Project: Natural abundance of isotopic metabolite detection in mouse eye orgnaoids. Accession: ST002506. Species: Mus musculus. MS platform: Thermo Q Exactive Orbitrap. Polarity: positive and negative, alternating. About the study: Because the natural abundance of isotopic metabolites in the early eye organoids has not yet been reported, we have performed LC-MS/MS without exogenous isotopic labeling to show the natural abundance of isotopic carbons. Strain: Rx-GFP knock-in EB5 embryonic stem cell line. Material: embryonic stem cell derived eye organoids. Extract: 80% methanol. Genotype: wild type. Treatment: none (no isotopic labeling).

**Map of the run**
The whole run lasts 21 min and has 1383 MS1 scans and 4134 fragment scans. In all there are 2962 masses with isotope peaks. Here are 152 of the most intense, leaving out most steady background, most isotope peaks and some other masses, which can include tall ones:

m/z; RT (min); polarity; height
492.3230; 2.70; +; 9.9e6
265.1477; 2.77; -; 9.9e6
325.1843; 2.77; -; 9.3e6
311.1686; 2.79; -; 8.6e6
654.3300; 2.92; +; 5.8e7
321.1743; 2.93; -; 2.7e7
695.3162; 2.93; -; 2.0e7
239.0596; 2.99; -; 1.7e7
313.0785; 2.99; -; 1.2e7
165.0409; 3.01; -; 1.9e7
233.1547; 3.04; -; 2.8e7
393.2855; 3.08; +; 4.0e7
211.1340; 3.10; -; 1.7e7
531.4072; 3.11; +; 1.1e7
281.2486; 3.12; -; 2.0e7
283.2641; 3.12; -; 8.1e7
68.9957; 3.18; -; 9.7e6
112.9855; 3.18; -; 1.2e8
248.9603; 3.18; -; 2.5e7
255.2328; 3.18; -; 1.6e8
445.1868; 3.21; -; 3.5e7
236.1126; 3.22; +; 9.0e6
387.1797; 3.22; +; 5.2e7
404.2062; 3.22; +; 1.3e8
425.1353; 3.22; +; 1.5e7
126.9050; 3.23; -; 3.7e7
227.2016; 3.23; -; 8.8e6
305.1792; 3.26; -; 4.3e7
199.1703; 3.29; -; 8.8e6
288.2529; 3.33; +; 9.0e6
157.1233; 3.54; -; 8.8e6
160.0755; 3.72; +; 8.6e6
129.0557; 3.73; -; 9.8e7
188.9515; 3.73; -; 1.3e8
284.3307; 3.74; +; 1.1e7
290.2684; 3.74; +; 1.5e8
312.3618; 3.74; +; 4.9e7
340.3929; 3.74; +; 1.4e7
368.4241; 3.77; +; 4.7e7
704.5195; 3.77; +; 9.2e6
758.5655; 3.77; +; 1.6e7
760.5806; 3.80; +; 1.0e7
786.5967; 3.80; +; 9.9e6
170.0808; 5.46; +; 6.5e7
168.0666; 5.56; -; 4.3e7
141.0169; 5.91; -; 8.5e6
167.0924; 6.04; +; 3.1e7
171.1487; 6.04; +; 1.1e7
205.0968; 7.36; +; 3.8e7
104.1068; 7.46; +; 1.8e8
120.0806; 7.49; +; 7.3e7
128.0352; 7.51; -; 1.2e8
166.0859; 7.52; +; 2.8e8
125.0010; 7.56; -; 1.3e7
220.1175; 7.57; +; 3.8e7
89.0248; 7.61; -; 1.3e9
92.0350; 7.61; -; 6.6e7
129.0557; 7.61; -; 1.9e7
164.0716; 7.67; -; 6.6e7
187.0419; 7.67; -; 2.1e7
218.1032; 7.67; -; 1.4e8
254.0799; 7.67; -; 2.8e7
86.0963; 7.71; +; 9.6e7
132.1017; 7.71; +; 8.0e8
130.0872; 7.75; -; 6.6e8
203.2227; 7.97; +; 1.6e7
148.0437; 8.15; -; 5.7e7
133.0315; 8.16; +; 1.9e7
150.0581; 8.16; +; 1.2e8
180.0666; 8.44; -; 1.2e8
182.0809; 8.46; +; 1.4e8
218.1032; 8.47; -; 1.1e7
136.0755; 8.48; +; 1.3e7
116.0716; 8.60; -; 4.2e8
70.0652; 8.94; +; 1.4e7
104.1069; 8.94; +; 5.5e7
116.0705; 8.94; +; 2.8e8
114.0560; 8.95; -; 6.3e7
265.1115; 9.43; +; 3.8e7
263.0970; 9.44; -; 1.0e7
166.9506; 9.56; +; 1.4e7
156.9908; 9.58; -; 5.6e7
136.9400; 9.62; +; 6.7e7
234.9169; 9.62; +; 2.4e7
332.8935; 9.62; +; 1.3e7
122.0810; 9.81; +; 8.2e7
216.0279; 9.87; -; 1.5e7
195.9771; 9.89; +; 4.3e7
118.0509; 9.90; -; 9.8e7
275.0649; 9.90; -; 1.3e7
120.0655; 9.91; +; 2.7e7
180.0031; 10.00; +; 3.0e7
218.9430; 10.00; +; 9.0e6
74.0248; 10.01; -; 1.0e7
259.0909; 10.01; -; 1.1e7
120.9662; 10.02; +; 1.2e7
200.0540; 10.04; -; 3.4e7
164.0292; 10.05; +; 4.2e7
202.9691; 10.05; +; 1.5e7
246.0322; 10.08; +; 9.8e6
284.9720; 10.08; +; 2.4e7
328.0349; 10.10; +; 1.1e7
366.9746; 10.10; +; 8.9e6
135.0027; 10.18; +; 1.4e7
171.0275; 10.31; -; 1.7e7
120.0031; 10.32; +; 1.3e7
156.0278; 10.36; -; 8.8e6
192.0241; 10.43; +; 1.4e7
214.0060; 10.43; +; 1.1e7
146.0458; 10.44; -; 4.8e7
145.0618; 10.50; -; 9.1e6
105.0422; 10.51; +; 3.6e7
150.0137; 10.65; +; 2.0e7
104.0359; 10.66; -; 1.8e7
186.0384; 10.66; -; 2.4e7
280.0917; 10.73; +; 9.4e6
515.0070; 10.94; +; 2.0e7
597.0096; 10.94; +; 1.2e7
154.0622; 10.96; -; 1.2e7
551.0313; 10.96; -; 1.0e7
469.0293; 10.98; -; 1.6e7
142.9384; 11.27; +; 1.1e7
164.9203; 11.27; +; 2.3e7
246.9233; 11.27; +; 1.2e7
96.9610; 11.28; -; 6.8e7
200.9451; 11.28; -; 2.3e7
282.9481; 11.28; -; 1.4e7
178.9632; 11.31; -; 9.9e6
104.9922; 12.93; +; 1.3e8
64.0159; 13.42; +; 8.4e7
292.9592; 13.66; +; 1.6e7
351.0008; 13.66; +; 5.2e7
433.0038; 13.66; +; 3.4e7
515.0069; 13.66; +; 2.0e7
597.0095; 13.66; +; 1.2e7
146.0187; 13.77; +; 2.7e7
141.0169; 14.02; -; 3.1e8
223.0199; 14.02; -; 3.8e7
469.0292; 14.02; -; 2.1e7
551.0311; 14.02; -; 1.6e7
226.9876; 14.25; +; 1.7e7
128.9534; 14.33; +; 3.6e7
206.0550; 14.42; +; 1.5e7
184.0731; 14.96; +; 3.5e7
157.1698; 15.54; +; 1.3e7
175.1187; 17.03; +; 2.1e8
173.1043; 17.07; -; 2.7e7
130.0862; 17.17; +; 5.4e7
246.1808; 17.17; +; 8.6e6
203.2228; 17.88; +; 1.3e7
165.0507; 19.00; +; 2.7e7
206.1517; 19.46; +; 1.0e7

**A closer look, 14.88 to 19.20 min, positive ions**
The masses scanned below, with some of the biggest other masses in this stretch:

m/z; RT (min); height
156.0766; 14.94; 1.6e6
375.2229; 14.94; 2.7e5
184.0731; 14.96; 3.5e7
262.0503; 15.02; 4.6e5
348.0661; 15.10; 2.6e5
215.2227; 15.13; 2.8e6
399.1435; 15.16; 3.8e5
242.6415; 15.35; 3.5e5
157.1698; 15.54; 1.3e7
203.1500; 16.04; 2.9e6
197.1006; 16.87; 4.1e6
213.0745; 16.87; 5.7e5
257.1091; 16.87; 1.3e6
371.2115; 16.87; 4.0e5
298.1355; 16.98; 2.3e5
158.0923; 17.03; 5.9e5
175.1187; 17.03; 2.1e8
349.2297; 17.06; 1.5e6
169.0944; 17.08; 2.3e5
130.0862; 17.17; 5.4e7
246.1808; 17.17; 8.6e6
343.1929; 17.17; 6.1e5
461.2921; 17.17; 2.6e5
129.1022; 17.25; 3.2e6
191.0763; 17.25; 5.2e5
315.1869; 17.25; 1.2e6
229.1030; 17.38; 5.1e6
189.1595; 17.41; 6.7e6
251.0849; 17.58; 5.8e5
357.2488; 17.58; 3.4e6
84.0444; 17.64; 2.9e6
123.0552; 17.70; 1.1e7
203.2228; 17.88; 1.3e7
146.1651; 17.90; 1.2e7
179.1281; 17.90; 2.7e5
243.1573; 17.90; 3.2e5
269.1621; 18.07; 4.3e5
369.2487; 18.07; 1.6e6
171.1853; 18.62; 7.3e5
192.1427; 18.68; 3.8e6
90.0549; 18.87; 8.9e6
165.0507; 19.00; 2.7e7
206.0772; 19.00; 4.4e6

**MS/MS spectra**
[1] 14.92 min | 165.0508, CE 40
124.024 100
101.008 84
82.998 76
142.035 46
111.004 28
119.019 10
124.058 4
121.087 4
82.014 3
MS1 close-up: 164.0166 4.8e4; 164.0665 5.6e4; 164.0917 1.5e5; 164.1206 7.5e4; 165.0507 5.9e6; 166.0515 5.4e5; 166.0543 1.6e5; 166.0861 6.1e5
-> Reads as magnesium adduct ion (MgC6H9N2O2+).

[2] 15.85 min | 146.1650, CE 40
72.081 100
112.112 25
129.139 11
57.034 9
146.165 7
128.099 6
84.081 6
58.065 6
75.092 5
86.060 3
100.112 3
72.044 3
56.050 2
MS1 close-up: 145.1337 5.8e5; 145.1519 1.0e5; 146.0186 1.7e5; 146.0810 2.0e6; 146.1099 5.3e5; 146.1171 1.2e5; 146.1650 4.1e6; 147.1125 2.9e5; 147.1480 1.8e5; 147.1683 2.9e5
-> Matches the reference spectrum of spermidine. Formula C7H19N3, ion [M+H]+, structure NCCCCNCCCN.
Fragment ions:
  146.165 C7H20N3+ (precursor)
  129.139 C7H17N2+ loss of NH3
  75.092 C3H11N2+ loss of C4H9N
  72.081 C4H10N+ from *CCCCN
  58.065 C3H8N+ loss of C4H12N2

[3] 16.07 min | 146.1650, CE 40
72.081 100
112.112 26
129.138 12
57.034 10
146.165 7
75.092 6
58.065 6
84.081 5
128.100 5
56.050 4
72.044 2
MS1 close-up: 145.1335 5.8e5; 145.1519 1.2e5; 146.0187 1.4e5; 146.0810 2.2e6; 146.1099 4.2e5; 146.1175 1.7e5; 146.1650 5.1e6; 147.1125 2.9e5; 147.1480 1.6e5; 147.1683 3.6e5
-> [M+H]+, C7H19N3, NCCCCNCCCN, spermidine [level 2].
Fragment ions:
  146.165 C7H20N3+ (precursor)
  129.138 C7H17N2+ loss of NH3
  75.092 C3H11N2+ loss of C4H9N
  72.081 C4H10N+ from *CCCCN
  58.065 C3H8N+ loss of C4H12N2

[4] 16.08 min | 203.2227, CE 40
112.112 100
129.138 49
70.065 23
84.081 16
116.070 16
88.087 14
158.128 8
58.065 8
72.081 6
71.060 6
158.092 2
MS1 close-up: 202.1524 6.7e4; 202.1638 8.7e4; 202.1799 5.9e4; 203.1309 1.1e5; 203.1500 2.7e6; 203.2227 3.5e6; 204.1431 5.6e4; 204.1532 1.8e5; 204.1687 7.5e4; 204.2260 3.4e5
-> [M+H]+ of Spermine (C10H26N4); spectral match. NCCCNCCCCNCCCN Stereochemistry is not determined.
Fragment ions:
  129.138 C7H17N2+ from *CCCCNCCCN
  84.081 C5H10N+
  72.081 C4H10N+
  70.065 C4H8N+
  58.065 C3H8N+

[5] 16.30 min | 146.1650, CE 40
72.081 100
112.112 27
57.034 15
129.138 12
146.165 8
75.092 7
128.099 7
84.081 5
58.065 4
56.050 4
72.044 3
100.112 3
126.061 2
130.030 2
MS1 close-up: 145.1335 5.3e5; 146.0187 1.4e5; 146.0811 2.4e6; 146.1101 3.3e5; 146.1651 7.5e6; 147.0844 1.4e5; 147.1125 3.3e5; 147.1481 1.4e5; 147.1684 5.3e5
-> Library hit: spermidine; C7H19N3; [M+H]+; NCCCCNCCCN.
Fragment ions:
  146.165 C7H20N3+ (precursor)
  129.138 C7H17N2+ loss of NH3
  75.092 C3H11N2+ loss of C4H9N
  72.081 C4H10N+ from *CCCCN
  58.065 C3H8N+ loss of C4H12N2

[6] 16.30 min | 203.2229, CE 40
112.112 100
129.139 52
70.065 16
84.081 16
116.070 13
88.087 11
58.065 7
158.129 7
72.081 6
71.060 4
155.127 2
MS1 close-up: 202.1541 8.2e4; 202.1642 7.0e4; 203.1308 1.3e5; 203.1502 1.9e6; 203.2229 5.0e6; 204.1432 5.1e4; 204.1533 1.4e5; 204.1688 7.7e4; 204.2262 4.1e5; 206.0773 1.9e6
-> Level 2: Spermine | C10H26N4 | [M+H]+ | NCCCNCCCCNCCCN.
Fragment ions:
  129.139 C7H17N2+ from *CCCCNCCCN
  84.081 C5H10N+
  72.081 C4H10N+
  70.065 C4H8N+
  58.065 C3H8N+

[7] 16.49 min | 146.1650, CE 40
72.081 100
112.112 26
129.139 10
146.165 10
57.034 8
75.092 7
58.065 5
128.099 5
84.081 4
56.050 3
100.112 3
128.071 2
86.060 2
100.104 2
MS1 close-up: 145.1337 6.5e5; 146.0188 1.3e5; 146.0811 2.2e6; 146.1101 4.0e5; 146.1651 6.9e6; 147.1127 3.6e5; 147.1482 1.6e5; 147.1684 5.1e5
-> Level 2: spermidine | C7H19N3 | [M+H]+ | NCCCCNCCCN.
Fragment ions:
  146.165 C7H20N3+ (precursor)
  129.139 C7H17N2+ loss of NH3
  75.092 C3H11N2+ loss of C4H9N
  72.081 C4H10N+ from *CCCCN
  58.065 C3H8N+ loss of C4H12N2

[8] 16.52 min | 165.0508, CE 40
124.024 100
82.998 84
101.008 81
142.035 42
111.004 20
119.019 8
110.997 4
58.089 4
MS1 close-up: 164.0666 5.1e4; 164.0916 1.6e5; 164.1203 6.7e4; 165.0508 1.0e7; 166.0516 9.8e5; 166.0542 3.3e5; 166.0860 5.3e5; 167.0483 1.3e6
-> Reads as magnesium adduct ion (MgC6H9N2O2+).

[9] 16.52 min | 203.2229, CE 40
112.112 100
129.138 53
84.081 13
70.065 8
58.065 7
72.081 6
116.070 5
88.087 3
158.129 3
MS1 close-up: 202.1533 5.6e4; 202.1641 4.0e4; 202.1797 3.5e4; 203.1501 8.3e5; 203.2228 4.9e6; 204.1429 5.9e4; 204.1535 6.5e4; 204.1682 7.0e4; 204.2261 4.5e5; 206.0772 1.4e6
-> [M+H]+ of Spermine (C10H26N4); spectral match. NCCCNCCCCNCCCN.
Fragment ions:
  129.138 C7H17N2+ from *CCCCNCCCN
  84.081 C5H10N+
  72.081 C4H10N+
  70.065 C4H8N+
  58.065 C3H8N+

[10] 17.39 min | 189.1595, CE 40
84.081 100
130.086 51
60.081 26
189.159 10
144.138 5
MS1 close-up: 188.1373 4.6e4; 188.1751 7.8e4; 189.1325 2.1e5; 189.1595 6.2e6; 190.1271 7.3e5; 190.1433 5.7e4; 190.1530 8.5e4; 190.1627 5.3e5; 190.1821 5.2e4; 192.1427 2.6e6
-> The ion is C9H21N2O2+.
Fragment ions:
  189.159 C9H21N2O2+ (precursor)
  144.138 C8H18NO+ loss of CH3NO
  130.086 C6H12NO2+ loss of C3H9N
  84.081 C5H10N+
  60.081 C3H10N+

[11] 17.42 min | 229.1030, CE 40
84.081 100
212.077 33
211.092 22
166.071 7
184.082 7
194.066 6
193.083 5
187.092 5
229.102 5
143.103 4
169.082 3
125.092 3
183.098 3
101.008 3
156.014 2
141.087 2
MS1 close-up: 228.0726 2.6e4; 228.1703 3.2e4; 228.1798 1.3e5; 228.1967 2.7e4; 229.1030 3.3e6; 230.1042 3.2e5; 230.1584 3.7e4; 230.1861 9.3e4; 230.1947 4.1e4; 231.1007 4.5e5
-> Precursor loses NH3 to 212.077, H2O to 211.092. Formula: undetermined. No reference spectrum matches.

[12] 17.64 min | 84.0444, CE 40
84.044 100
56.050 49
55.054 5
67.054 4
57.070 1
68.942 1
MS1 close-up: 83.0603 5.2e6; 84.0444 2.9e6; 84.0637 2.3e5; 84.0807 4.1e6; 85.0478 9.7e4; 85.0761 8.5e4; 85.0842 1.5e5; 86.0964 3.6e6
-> Likely formula C4H5NO ([M+H]+, ion C4H6NO+). The spectrum may be mixed.
Fragment ions:
  84.044 C4H6NO+ (precursor)
  56.050 C3H6N+ loss of CO

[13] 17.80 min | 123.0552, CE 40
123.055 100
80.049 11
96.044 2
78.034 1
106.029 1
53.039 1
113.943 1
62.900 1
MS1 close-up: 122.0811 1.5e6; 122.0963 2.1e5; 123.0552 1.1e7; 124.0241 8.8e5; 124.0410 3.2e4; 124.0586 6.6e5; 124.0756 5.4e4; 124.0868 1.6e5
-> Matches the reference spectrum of Nicotinamide. Formula C6H6N2O, ion [M+H]+, structure NC(=O)c1cccnc1.
Fragment ions:
  123.055 C6H7N2O+ (precursor)
  106.029 C6H4NO+ loss of NH3
  96.044 C5H6NO+ loss of HCN
  80.049 C5H6N+ loss of HNCO
  78.034 C5H4N+ loss of CH3NO
  53.039 C4H5+ loss of C2H2N2O

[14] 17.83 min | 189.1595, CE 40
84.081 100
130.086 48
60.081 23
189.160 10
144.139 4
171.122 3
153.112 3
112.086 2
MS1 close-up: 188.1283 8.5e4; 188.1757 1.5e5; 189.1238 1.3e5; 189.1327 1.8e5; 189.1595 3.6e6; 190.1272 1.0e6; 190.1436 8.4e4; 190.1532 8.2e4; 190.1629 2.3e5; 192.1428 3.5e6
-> The ion is C9H21N2O2+.
Fragment ions:
  189.160 C9H21N2O2+ (precursor)
  130.086 C6H12NO2+ loss of C3H9N
  84.081 C5H10N+
  60.081 C3H10N+

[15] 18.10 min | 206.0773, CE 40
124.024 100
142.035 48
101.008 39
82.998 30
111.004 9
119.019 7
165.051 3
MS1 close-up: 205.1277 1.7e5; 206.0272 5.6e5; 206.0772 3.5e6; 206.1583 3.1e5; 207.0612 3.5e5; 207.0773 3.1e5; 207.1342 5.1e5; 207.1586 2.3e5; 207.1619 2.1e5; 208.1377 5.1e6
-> Reads as magnesium adduct ion (MgC8H12N3O2+).

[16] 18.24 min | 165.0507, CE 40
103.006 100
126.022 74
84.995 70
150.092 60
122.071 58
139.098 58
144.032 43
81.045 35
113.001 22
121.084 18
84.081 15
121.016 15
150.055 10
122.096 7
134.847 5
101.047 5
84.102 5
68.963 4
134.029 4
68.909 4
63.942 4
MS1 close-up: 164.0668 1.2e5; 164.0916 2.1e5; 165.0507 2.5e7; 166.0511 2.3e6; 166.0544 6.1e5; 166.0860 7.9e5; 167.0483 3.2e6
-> Reads as magnesium adduct ion (MgC6H9N2O2+). This scan alone may not settle the call.

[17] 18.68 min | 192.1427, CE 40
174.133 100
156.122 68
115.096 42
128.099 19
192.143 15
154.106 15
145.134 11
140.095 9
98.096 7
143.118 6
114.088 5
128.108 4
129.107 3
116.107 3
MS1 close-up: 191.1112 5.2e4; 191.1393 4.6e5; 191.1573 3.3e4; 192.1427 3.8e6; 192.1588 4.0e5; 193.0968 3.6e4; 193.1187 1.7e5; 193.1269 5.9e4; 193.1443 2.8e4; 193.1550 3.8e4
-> Precursor loses H2O to 174.133, 2 H2O to 156.122. Formula: undetermined. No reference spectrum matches.

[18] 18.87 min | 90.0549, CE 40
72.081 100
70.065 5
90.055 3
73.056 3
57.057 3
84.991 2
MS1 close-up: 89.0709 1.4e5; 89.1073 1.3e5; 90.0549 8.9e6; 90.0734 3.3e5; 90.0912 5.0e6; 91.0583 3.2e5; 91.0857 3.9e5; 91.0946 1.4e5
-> The ion is C3H8NO2+. Some main peaks are unassigned, so the spectrum may be mixed.

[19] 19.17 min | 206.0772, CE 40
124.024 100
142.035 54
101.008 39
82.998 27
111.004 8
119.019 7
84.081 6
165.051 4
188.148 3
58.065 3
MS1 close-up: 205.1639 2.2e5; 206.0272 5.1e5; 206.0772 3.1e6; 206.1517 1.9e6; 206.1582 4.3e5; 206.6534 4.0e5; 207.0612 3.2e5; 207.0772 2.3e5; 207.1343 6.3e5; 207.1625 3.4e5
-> Reads as magnesium adduct ion (MgC8H12N3O2+). The spectrum may be mixed.

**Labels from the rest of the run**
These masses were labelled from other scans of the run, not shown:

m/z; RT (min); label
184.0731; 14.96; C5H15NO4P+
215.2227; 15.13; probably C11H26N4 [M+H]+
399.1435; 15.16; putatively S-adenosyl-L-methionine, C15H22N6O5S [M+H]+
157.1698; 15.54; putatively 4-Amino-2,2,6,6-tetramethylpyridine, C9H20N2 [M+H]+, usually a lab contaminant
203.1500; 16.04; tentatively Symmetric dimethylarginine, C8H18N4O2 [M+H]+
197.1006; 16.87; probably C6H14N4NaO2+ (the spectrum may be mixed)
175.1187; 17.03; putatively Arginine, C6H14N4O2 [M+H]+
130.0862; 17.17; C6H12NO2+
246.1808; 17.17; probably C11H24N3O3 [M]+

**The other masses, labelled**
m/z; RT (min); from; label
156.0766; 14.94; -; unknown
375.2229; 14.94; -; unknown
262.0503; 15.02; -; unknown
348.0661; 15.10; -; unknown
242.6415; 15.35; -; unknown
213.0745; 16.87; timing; probably [M+K]+ of the molecule that gives 197.1006 (C6H14N4O2)
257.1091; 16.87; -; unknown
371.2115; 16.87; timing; probably [2M+Na]+ of the molecule that gives 197.1006 (C6H14N4O2)
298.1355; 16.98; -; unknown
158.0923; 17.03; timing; probably [M+H-NH3]+ of the molecule that gives 175.1187 (putatively Arginine)
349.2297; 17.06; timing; probably [2M+H]+ of the molecule that gives 175.1187 (putatively Arginine)
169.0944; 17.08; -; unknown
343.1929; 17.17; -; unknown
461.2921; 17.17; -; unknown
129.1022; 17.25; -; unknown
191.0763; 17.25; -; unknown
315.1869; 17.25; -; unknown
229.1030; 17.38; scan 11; unknown
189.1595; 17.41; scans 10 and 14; C9H21N2O2+
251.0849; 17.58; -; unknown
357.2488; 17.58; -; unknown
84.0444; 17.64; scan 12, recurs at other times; probably C4H5NO [M+H]+ (the spectrum may be mixed) (perhaps background, or a peak's tail)
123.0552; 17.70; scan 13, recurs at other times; putatively Nicotinamide, C6H6N2O [M+H]+ (perhaps background, or a peak's tail)
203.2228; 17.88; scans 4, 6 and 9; putatively Spermine, C10H26N4 [M+H]+
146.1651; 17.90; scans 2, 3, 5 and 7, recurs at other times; putatively spermidine, C7H19N3 [M+H]+ (perhaps background, or a peak's tail)
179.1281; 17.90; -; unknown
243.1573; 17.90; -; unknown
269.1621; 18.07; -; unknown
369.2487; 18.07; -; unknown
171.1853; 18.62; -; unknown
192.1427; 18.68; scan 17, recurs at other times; unknown (perhaps background, or a peak's tail)
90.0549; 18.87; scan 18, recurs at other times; probably C3H8NO2+ (the spectrum may be mixed) (perhaps background, or a peak's tail)
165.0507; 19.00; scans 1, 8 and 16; probably a magnesium adduct ion
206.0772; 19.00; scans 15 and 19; probably a magnesium adduct ion

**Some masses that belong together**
- At 16.87 min, 3 masses probably come from one molecule, C6H14N4O2: 197.1006 [M+Na]+, 213.0745 [M+K]+ and 371.2115 [2M+Na]+.
- At 17.03 min, 3 masses probably come from one molecule, putatively Arginine (C6H14N4O2): 175.1187 [M+H]+, 349.2297 [2M+H]+ and 158.0923 [M+H-NH3]+.